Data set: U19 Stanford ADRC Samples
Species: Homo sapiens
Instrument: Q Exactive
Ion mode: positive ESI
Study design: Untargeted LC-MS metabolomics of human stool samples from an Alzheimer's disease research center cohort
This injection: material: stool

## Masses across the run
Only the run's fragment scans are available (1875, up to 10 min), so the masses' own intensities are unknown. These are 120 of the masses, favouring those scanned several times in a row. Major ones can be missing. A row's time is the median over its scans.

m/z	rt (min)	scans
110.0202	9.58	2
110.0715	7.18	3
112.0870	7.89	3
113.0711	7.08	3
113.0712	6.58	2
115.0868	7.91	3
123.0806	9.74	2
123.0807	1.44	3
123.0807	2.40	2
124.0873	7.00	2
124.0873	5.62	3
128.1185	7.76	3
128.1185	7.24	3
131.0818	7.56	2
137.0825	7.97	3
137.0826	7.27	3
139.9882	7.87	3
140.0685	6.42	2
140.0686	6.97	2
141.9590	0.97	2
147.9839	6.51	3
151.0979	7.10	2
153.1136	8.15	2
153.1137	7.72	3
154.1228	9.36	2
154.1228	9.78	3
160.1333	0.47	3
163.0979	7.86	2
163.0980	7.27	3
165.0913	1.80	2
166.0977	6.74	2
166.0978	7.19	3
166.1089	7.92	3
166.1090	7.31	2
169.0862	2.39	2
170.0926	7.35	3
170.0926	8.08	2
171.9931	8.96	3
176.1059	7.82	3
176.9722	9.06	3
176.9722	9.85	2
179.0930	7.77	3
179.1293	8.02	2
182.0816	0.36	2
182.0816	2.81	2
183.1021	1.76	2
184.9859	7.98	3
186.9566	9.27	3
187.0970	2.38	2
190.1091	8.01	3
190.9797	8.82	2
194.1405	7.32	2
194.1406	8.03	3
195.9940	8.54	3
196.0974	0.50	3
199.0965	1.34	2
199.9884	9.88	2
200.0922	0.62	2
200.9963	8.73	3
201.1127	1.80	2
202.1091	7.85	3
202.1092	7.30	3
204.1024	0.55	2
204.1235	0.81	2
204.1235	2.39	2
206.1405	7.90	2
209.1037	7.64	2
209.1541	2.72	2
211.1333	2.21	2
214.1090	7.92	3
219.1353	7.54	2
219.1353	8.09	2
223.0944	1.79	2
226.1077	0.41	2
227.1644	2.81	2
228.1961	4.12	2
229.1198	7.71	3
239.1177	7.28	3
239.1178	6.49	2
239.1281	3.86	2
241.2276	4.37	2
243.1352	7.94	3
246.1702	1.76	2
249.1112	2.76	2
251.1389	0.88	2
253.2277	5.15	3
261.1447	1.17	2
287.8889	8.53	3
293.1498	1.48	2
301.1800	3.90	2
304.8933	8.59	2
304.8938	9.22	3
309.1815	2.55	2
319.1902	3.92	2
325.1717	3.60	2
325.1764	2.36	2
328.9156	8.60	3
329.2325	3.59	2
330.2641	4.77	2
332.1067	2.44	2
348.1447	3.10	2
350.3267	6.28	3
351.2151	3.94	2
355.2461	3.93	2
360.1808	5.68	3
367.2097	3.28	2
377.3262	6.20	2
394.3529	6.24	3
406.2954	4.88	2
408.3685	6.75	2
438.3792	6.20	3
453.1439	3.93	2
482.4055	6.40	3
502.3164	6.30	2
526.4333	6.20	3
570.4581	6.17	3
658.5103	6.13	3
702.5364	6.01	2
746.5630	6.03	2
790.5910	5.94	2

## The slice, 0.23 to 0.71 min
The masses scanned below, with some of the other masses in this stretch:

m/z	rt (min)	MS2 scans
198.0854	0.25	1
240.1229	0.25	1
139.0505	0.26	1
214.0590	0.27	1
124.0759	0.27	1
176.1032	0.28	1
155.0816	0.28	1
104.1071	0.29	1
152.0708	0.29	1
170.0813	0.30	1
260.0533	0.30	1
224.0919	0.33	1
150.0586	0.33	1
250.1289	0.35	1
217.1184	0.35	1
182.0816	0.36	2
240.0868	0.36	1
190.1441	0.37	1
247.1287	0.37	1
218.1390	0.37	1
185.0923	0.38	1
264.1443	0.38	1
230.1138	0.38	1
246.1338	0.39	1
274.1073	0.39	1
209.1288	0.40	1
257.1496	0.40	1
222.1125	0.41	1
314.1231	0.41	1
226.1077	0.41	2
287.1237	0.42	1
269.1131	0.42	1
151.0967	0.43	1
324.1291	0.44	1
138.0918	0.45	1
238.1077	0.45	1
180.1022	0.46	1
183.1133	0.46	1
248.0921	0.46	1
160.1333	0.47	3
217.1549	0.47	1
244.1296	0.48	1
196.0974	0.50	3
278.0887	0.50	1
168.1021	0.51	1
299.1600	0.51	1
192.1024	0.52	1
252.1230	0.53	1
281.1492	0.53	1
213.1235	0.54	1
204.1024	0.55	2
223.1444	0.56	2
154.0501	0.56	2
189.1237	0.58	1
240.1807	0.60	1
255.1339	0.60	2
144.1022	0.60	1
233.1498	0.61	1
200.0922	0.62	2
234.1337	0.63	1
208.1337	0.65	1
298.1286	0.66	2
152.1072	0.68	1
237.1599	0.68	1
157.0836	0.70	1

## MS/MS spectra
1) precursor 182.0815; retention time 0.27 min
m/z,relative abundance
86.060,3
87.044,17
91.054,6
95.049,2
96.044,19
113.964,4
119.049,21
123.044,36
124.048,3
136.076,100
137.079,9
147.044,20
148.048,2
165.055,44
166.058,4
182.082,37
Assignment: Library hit: Tyrosine; C9H11NO3; [M+H]+; NC(Cc1ccc(O)cc1)C(=O)O. Compound class: Carboxylic acids and derivatives.
Annotated peaks: 91.054 = C7H7+ | 95.049 = C6H7O+ | 119.049 = C8H7O+ | 123.044 = C7H7O2+ | 136.076 = C8H10NO+ | 147.044 = C9H7O2+ | 165.055 = C9H9O3+ | 182.082 = precursor

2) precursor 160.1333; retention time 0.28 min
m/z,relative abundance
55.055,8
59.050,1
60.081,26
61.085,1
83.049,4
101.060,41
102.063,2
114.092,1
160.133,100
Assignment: The ion is C8H18NO2+. Confidence 1.00.
Annotated peaks: 55.055 = C4H7+ | 60.081 = C3H10N+ | 83.049 = C5H7O+ | 101.060 = C5H9O2+ | 160.133 = precursor

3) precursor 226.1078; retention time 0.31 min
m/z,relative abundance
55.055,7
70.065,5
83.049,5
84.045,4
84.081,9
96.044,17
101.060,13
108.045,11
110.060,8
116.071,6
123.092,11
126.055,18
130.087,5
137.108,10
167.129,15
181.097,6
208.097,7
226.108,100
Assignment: C11H16NO4+; most likely C11H15NO4 as [M+H]+. No structure assigned. Confidence 0.84.
Annotated peaks: 55.055 = C4H7+ | 70.065 = C4H8N+ | 83.049 = C5H7O+ | 84.045 = C4H6NO+ | 84.081 = C5H10N+ | 96.044 = C5H6NO+ | 101.060 = C5H9O2+ | 108.045 = C6H6NO+ | 110.060 = C6H8NO+ | 116.071 = C5H10NO2+ | 126.055 = C6H8NO2+ | 130.087 = C6H12NO2+ | 208.097 = C11H14NO3+ | 226.108 = precursor

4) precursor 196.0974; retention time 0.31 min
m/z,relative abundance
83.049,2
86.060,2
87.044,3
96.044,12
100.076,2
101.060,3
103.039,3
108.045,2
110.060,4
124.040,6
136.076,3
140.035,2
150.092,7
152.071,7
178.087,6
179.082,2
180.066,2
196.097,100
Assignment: The ion is C10H14NO3+. Confidence 0.97.
Annotated peaks: 83.049 = C5H7O+ | 86.060 = C4H8NO+ | 87.044 = C4H7O2+ | 96.044 = C5H6NO+ | 100.076 = C5H10NO+ | 101.060 = C5H9O2+ | 103.039 = C4H7O3+ | 108.045 = C6H6NO+ | 110.060 = C6H8NO+ | 124.040 = C6H6NO2+ | 136.076 = C8H10NO+ | 140.035 = C6H6NO3+ | 150.092 = C9H12NO+ | 152.071 = C8H10NO2+ | 178.087 = C10H12NO2+ | 180.066 = C9H10NO3+ | 196.097 = precursor

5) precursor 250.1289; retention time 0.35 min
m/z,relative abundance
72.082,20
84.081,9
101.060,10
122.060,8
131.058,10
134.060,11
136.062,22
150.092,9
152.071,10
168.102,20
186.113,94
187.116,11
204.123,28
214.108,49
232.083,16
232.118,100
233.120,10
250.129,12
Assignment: C10H20NO6+; most likely C10H19NO6 as [M+H]+. No structure assigned. Confidence 0.90. Likely class: Carboxylic acids and derivatives.
Annotated peaks: 72.082 = C4H10N+ | 84.081 = C5H10N+ | 101.060 = C5H9O2+ | 122.060 = C7H8NO+ | 134.060 = C8H8NO+ | 150.092 = C9H12NO+ | 152.071 = C8H10NO2+ | 168.102 = C9H14NO2+ | 186.113 = C9H16NO3+ | 204.123 = C9H18NO4+ | 214.108 = C10H16NO4+ | 232.118 = C10H18NO5+ | 250.129 = precursor
Structure candidates for C10H19NO6 [M+H]+, most likely first: CC(C)C(NCC(=O)C(O)C(O)CO)C(=O)O: 0.20 | CC(C)C(NCC1(O)OCC(O)C1O)C(=O)O (in silico): 0.06 | not listed: 0.74

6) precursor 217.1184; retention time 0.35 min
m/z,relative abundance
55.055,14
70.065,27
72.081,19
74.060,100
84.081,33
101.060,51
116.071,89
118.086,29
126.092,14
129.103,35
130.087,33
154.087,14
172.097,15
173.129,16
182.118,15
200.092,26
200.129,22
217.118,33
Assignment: C9H17N2O4+; most likely C9H16N2O4 as [M+H]+. No structure assigned. Confidence 0.98. Likely class: Carboxylic acids and derivatives.
Annotated peaks: 55.055 = C4H7+ | 70.065 = C4H8N+ | 72.081 = C4H10N+ | 74.060 = C3H8NO+ | 84.081 = C5H10N+ | 101.060 = C5H9O2+ | 116.071 = C5H10NO2+ | 118.086 = C5H12NO2+ | 126.092 = C7H12NO+ | 129.103 = C6H13N2O+ | 130.087 = C6H12NO2+ | 154.087 = C8H12NO2+ | 172.097 = C8H14NO3+ | 173.129 = C8H17N2O2+ | 200.092 = C9H14NO4+ | 217.118 = precursor

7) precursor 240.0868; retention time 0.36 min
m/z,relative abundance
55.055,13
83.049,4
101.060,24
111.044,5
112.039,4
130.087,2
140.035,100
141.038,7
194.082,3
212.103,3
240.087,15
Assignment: C11H14NO5+; most likely C11H13NO5 as [M+H]+. No structure assigned. Confidence 0.97.
Annotated peaks: 55.055 = C4H7+ | 83.049 = C5H7O+ | 101.060 = C5H9O2+ | 111.044 = C6H7O2+ | 140.035 = C6H6NO3+ | 240.087 = precursor

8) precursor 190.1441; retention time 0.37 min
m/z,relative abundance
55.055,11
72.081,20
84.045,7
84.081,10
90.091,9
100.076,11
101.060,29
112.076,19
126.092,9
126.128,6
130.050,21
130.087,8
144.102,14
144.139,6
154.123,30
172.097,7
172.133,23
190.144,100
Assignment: C9H20NO3+; most likely C9H19NO3 as [M+H]+. No structure assigned. Confidence 0.98.
Annotated peaks: 55.055 = C4H7+ | 72.081 = C4H10N+ | 84.045 = C4H6NO+ | 84.081 = C5H10N+ | 90.091 = C4H12NO+ | 100.076 = C5H10NO+ | 101.060 = C5H9O2+ | 112.076 = C6H10NO+ | 126.092 = C7H12NO+ | 126.128 = C8H16N+ | 130.087 = C6H12NO2+ | 144.102 = C7H14NO2+ | 144.139 = C8H18NO+ | 154.123 = C9H16NO+ | 172.133 = C9H18NO2+ | 190.144 = precursor
Structure candidates for C9H19NO3 [M+H]+, most likely first: CC(O)C(C)NCCCCC(=O)O (in silico): 0.08 | 5-(4-hydroxybutylamino)pentanoic acid, O=C(O)CCCCNCCCCO: 0.07 | not listed: 0.85

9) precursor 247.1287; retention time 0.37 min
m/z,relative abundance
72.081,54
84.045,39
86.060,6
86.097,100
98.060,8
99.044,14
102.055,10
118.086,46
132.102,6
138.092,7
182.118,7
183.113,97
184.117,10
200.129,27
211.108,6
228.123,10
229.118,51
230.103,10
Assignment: C10H19N2O5+; most likely C10H18N2O5 as [M+H]+. No structure assigned. Confidence 0.99. Likely class: Carboxylic acids and derivatives.
Annotated peaks: 72.081 = C4H10N+ | 84.045 = C4H6NO+ | 86.060 = C4H8NO+ | 86.097 = C5H12N+ | 98.060 = C5H8NO+ | 99.044 = C5H7O2+ | 102.055 = C4H8NO2+ | 118.086 = C5H12NO2+ | 132.102 = C6H14NO2+ | 138.092 = C8H12NO+ | 183.113 = C9H15N2O2+ | 211.108 = C10H15N2O3+ | 229.118 = C10H17N2O4+ | 230.103 = C10H16NO5+
Structure candidates for C10H18N2O5 [M+H]+, most likely first: H-glu-val-oh, CC(C)C(NC(=O)C(N)CCC(=O)O)C(=O)O: 0.49 | gamma-glutamylvaline, CC(C)C(NC(=O)CCC(N)C(=O)O)C(=O)O: 0.09 | not listed: 0.42

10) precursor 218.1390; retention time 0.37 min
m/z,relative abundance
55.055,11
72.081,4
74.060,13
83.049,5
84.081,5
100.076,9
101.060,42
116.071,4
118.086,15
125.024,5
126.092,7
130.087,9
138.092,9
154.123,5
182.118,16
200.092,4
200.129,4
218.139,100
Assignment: The ion is C10H20NO4+. Confidence 1.00.
Annotated peaks: 55.055 = C4H7+ | 72.081 = C4H10N+ | 74.060 = C3H8NO+ | 83.049 = C5H7O+ | 84.081 = C5H10N+ | 100.076 = C5H10NO+ | 101.060 = C5H9O2+ | 116.071 = C5H10NO2+ | 118.086 = C5H12NO2+ | 126.092 = C7H12NO+ | 130.087 = C6H12NO2+ | 138.092 = C8H12NO+ | 154.123 = C9H16NO+ | 182.118 = C10H16NO2+ | 200.129 = C10H18NO3+ | 218.139 = precursor

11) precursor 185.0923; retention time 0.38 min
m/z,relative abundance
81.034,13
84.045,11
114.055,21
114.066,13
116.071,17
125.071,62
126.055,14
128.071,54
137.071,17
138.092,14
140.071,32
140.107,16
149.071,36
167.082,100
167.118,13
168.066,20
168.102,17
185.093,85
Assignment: The ion is C8H13N2O3+. Confidence 0.99.
Annotated peaks: 81.034 = C5H5O+ | 84.045 = C4H6NO+ | 114.055 = C5H8NO2+ | 116.071 = C5H10NO2+ | 125.071 = C6H9N2O+ | 126.055 = C6H8NO2+ | 128.071 = C6H10NO2+ | 137.071 = C7H9N2O+ | 140.071 = C7H10NO2+ | 149.071 = C8H9N2O+ | 167.082 = C8H11N2O2+ | 168.066 = C8H10NO3+ | 185.093 = precursor

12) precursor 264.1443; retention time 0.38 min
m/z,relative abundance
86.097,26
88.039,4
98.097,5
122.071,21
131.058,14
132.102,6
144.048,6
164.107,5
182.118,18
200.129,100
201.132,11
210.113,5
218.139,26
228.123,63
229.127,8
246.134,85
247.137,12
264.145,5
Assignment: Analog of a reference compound (CC(C)CC(NC(C=O)C(O)C(O)C(O)CO)C(=O)O); mass difference -30.0106, -CH2O. So [M+H]+ of C11H21NO6. The link is tentative.
Annotated peaks: 86.097 = C5H12N+ | 88.039 = C3H6NO2+ | 98.097 = C6H12N+ | 132.102 = C6H14NO2+ | 164.107 = C10H14NO+ | 182.118 = C10H16NO2+ | 200.129 = C10H18NO3+ | 210.113 = C11H16NO3+ | 218.139 = C10H20NO4+ | 228.123 = C11H18NO4+ | 246.134 = C11H20NO5+ | 264.145 = precursor

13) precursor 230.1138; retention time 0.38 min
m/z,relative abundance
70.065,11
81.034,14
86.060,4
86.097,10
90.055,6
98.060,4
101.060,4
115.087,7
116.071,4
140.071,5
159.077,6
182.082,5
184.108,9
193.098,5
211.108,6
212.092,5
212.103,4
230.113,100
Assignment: C9H16N3O4+; most likely C9H15N3O4 as [M+H]+. No structure assigned. Confidence 0.85.
Annotated peaks: 70.065 = C4H8N+ | 81.034 = C5H5O+ | 86.060 = C4H8NO+ | 86.097 = C5H12N+ | 90.055 = C3H8NO2+ | 98.060 = C5H8NO+ | 101.060 = C5H9O2+ | 115.087 = C5H11N2O+ | 116.071 = C5H10NO2+ | 140.071 = C7H10NO2+ | 159.077 = C6H11N2O3+ | 184.108 = C8H14N3O2+ | 212.103 = C9H14N3O3+ | 230.113 = precursor

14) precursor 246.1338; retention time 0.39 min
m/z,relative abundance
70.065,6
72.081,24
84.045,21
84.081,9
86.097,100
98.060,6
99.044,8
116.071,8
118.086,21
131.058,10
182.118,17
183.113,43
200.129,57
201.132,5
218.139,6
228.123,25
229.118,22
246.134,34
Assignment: Elutes with scan 12, and the two masses fit one molecule, C11H21NO6, as [M+H]+ there and [M+H-H2O]+ here. That would make the ion C11H20NO5+.
Annotated peaks: 70.065 = C4H8N+ | 72.081 = C4H10N+ | 84.045 = C4H6NO+ | 84.081 = C5H10N+ | 86.097 = C5H12N+ | 98.060 = C5H8NO+ | 99.044 = C5H7O2+ | 116.071 = C5H10NO2+ | 118.086 = C5H12NO2+ | 182.118 = C10H16NO2+ | 200.129 = C10H18NO3+ | 218.139 = C10H20NO4+ | 228.123 = C11H18NO4+ | 246.134 = precursor

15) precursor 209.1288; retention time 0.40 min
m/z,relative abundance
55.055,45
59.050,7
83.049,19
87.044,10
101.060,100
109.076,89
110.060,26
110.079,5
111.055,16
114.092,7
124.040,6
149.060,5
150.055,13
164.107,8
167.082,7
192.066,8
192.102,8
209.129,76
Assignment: Ion formula probably C11H17N2O2+. Confidence 0.84.
Annotated peaks: 55.055 = C4H7+ | 59.050 = C3H7O+ | 83.049 = C5H7O+ | 87.044 = C4H7O2+ | 101.060 = C5H9O2+ | 109.076 = C6H9N2+ | 110.060 = C6H8NO+ | 111.055 = C5H7N2O+ | 114.092 = C6H12NO+ | 124.040 = C6H6NO2+ | 149.060 = C9H9O2+ | 150.055 = C8H8NO2+ | 164.107 = C10H14NO+ | 167.082 = C8H11N2O2+ | 192.102 = C11H14NO2+ | 209.129 = precursor

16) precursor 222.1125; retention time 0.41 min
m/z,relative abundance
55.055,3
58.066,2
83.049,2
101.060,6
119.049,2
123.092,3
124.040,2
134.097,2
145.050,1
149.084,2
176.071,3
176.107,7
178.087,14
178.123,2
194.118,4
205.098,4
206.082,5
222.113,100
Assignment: The ion is C12H16NO3+. Confidence 0.99.
Annotated peaks: 55.055 = C4H7+ | 58.066 = C3H8N+ | 83.049 = C5H7O+ | 101.060 = C5H9O2+ | 119.049 = C8H7O+ | 124.040 = C6H6NO2+ | 134.097 = C9H12N+ | 149.084 = C9H11NO+• | 176.071 = C10H10NO2+ | 176.107 = C11H14NO+ | 178.087 = C10H12NO2+ | 178.123 = C11H16NO+ | 194.118 = C11H16NO2+ | 206.082 = C11H12NO3+ | 222.113 = precursor

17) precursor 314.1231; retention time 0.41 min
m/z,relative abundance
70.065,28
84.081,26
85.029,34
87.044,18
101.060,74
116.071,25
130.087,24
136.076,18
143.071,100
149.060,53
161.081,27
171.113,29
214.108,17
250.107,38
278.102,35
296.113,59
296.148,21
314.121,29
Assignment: C14H20NO7+; most likely C14H19NO7 as [M+H]+. No structure assigned. Confidence 0.95.
Annotated peaks: 70.065 = C4H8N+ | 84.081 = C5H10N+ | 85.029 = C4H5O2+ | 87.044 = C4H7O2+ | 101.060 = C5H9O2+ | 116.071 = C5H10NO2+ | 130.087 = C6H12NO2+ | 136.076 = C8H10NO+ | 143.071 = C7H11O3+ | 149.060 = C9H9O2+ | 161.081 = C7H13O4+ | 214.108 = C10H16NO4+ | 250.107 = C13H16NO4+ | 278.102 = C14H16NO5+ | 296.113 = C14H18NO6+ | 314.121 = precursor

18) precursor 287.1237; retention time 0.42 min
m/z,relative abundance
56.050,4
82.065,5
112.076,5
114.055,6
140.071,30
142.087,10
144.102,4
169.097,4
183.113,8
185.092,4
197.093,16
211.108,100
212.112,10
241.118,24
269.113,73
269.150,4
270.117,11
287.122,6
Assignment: C12H19N2O6+; most likely C12H18N2O6 as [M+H]+. No structure assigned. Confidence 0.81.
Annotated peaks: 56.050 = C3H6N+ | 82.065 = C5H8N+ | 112.076 = C6H10NO+ | 114.055 = C5H8NO2+ | 140.071 = C7H10NO2+ | 142.087 = C7H12NO2+ | 169.097 = C8H13N2O2+ | 183.113 = C9H15N2O2+ | 185.092 = C8H13N2O3+ | 197.093 = C9H13N2O3+ | 211.108 = C10H15N2O3+ | 241.118 = C11H17N2O4+ | 269.113 = C12H17N2O5+ | 287.122 = precursor

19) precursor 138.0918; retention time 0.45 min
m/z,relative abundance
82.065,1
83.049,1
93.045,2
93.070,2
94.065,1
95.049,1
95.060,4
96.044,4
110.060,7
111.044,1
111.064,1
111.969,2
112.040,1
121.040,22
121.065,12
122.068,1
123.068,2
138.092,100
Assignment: Ion formula probably C8H12NO+. This ion alone may not settle the call.

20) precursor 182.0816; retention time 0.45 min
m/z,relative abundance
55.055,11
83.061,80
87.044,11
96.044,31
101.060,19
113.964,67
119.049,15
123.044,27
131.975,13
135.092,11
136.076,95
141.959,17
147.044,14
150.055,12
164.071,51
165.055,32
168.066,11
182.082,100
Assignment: [M+H]+ of C9H11NO3; probably Tyrosine, NC(Cc1ccc(O)cc1)C(=O)O or a near isomer. Confidence 0.76.
Annotated peaks: 55.055 = C4H7+ | 87.044 = C4H7O2+ | 96.044 = C5H6NO+ | 101.060 = C5H9O2+ | 119.049 = C8H7O+ | 123.044 = C7H7O2+ | 136.076 = C8H10NO+ | 147.044 = C9H7O2+ | 150.055 = C8H8NO2+ | 164.071 = C9H10NO2+ | 165.055 = C9H9O3+ | 168.066 = C8H10NO3+ | 182.082 = precursor
Structure candidates for C9H11NO3 [M+H]+, most likely first: Tyrosine, NC(Cc1ccc(O)cc1)C(=O)O: 0.47 | not listed: 0.53

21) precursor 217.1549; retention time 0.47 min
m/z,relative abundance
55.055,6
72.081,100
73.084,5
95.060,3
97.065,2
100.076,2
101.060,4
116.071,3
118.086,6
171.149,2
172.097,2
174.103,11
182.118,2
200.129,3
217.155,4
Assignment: C10H21N2O3+; most likely C10H20N2O3 as [M+H]+. No structure assigned. Confidence 0.99. Likely class: Carboxylic acids and derivatives.
Annotated peaks: 55.055 = C4H7+ | 72.081 = C4H10N+ | 118.086 = C5H12NO2+ | 217.155 = precursor

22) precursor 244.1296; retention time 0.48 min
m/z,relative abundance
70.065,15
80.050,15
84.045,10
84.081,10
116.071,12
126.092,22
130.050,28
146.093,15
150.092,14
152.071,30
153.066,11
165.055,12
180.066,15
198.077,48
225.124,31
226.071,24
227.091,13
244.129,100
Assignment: The ion is C10H18N3O4+. Confidence 0.93.
Annotated peaks: 70.065 = C4H8N+ | 80.050 = C5H6N+ | 84.045 = C4H6NO+ | 84.081 = C5H10N+ | 116.071 = C5H10NO2+ | 126.092 = C7H12NO+ | 130.050 = C5H8NO3+ | 146.093 = C5H12N3O2+ | 150.092 = C9H12NO+ | 152.071 = C8H10NO2+ | 153.066 = C7H9N2O2+ | 165.055 = C9H9O3+ | 180.066 = C9H10NO3+ | 198.077 = C9H12NO4+ | 244.129 = precursor

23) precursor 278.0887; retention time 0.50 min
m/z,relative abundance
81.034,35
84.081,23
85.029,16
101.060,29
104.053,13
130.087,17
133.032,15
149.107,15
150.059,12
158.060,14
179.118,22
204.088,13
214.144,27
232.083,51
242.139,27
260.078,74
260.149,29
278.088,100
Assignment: Precursor loses H2O to 260.078, CH2O2 to 232.083, C2H2O3 to 204.088. Small ions: 130.087 C6H12NO2+, 101.060 C5H9O2+, 85.029 C4H5O2+, 84.081 C5H10N+, 81.034 C5H5O+. Formula candidates: C11H20NO3S2+ 0.09.

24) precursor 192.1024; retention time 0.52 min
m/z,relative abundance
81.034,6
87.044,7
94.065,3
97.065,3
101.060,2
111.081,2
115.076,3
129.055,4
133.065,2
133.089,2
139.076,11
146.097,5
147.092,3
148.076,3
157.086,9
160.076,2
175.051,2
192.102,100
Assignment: The ion is C11H14NO2+. Confidence 0.92.
Annotated peaks: 81.034 = C5H5O+ | 87.044 = C4H7O2+ | 94.065 = C6H8N+ | 97.065 = C6H9O+ | 101.060 = C5H9O2+ | 111.081 = C7H11O+ | 115.076 = C6H11O2+ | 133.065 = C9H9O+ | 133.089 = C9H11N+• | 139.076 = C8H11O2+ | 146.097 = C10H12N+ | 148.076 = C9H10NO+ | 160.076 = C10H10NO+ | 192.102 = precursor

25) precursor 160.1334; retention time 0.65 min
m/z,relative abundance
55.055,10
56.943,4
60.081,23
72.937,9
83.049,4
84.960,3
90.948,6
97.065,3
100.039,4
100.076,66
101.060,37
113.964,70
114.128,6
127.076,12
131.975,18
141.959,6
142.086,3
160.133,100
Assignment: The ion is C8H18NO2+. Confidence 0.99.
Annotated peaks: 55.055 = C4H7+ | 60.081 = C3H10N+ | 83.049 = C5H7O+ | 97.065 = C6H9O+ | 100.076 = C5H10NO+ | 101.060 = C5H9O2+ | 114.128 = C7H16N+ | 160.133 = precursor

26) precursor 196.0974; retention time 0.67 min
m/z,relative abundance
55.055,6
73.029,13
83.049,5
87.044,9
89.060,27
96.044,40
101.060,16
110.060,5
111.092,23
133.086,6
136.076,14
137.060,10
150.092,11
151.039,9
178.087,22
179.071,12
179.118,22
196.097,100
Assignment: The ion is C10H14NO3+. Confidence 0.99.
Annotated peaks: 55.055 = C4H7+ | 73.029 = C3H5O2+ | 83.049 = C5H7O+ | 87.044 = C4H7O2+ | 89.060 = C4H9O2+ | 96.044 = C5H6NO+ | 101.060 = C5H9O2+ | 110.060 = C6H8NO+ | 136.076 = C8H10NO+ | 137.060 = C8H9O2+ | 150.092 = C9H12NO+ | 151.039 = C8H7O3+ | 178.087 = C10H12NO2+ | 179.071 = C10H11O3+ | 196.097 = precursor

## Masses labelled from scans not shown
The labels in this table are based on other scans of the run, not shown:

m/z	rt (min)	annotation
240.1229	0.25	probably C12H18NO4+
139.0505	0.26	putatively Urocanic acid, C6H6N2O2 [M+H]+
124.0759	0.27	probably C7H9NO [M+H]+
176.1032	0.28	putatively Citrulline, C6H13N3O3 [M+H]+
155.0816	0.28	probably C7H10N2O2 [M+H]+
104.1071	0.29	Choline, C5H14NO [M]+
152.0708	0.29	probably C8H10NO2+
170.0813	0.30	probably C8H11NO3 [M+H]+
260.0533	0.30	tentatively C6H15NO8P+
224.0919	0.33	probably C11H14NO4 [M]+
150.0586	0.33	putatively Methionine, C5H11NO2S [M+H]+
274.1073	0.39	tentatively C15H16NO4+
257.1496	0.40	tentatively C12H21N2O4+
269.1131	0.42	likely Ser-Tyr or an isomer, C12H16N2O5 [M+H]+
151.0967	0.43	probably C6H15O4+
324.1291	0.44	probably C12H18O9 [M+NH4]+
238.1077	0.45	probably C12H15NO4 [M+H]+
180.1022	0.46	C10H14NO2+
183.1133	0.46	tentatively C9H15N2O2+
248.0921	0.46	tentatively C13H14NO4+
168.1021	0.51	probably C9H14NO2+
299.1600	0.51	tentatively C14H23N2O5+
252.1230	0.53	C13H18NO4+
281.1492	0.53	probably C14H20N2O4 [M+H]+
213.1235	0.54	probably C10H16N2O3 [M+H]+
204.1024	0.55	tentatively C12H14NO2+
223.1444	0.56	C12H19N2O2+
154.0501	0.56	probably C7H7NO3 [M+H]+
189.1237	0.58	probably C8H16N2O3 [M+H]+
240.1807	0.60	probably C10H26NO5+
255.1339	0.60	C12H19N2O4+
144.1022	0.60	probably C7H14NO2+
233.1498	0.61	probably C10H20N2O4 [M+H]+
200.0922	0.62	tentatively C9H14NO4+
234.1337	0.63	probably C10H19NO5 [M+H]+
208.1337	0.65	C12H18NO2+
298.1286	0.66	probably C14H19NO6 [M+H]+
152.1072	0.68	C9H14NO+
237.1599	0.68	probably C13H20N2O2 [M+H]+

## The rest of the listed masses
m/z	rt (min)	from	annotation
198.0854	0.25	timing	probably [M+Na]+ of the molecule that gives 176.1032 (putatively Citrulline)
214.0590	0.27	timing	probably [M+K]+ of the molecule that gives 176.1032 (putatively Citrulline)
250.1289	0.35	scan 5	probably C10H19NO6 [M+H]+
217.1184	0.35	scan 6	probably C9H16N2O4 [M+H]+
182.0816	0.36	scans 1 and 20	putatively Tyrosine, C9H11NO3 [M+H]+
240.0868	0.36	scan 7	probably C11H13NO5 [M+H]+
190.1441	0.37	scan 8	probably C9H19NO3 [M+H]+
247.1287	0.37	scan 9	probably C10H18N2O5 [M+H]+
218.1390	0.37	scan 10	C10H20NO4+
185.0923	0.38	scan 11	C8H13N2O3+
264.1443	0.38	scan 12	probably C11H21NO6 [M+H]+
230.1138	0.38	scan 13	probably C9H15N3O4 [M+H]+
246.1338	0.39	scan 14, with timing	probably [M+H-H2O]+ of the molecule that gives 264.1443 (C11H21NO6)
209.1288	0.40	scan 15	tentatively C11H17N2O2+
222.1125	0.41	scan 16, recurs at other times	C12H16NO3+ (perhaps background, or a peak's tail)
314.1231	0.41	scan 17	probably C14H19NO7 [M+H]+
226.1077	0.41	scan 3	probably C11H15NO4 [M+H]+
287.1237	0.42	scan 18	probably C12H18N2O6 [M+H]+
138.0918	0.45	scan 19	tentatively C8H12NO+
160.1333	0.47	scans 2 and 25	C8H18NO2+
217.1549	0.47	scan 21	probably C10H20N2O3 [M+H]+
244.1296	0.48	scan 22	C10H18N3O4+
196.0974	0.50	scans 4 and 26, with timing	probably [M+H-NH3]+ of the molecule that gives 213.1235 (C10H16N2O3)
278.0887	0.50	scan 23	not assigned
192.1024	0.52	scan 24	C11H14NO2+
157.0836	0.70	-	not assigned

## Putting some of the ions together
- At 0.28 min, 3 masses probably come from one molecule, putatively Citrulline (C6H13N3O3): 176.1032 [M+H]+, 198.0854 [M+Na]+ and 214.0590 [M+K]+.
- At 0.38 min, 2 masses probably come from one molecule, C11H21NO6: 264.1443 [M+H]+ and 246.1338 [M+H-H2O]+.
- At 0.54 min, 2 masses probably come from one molecule, C10H16N2O3: 213.1235 [M+H]+ and 196.0974 [M+H-NH3]+.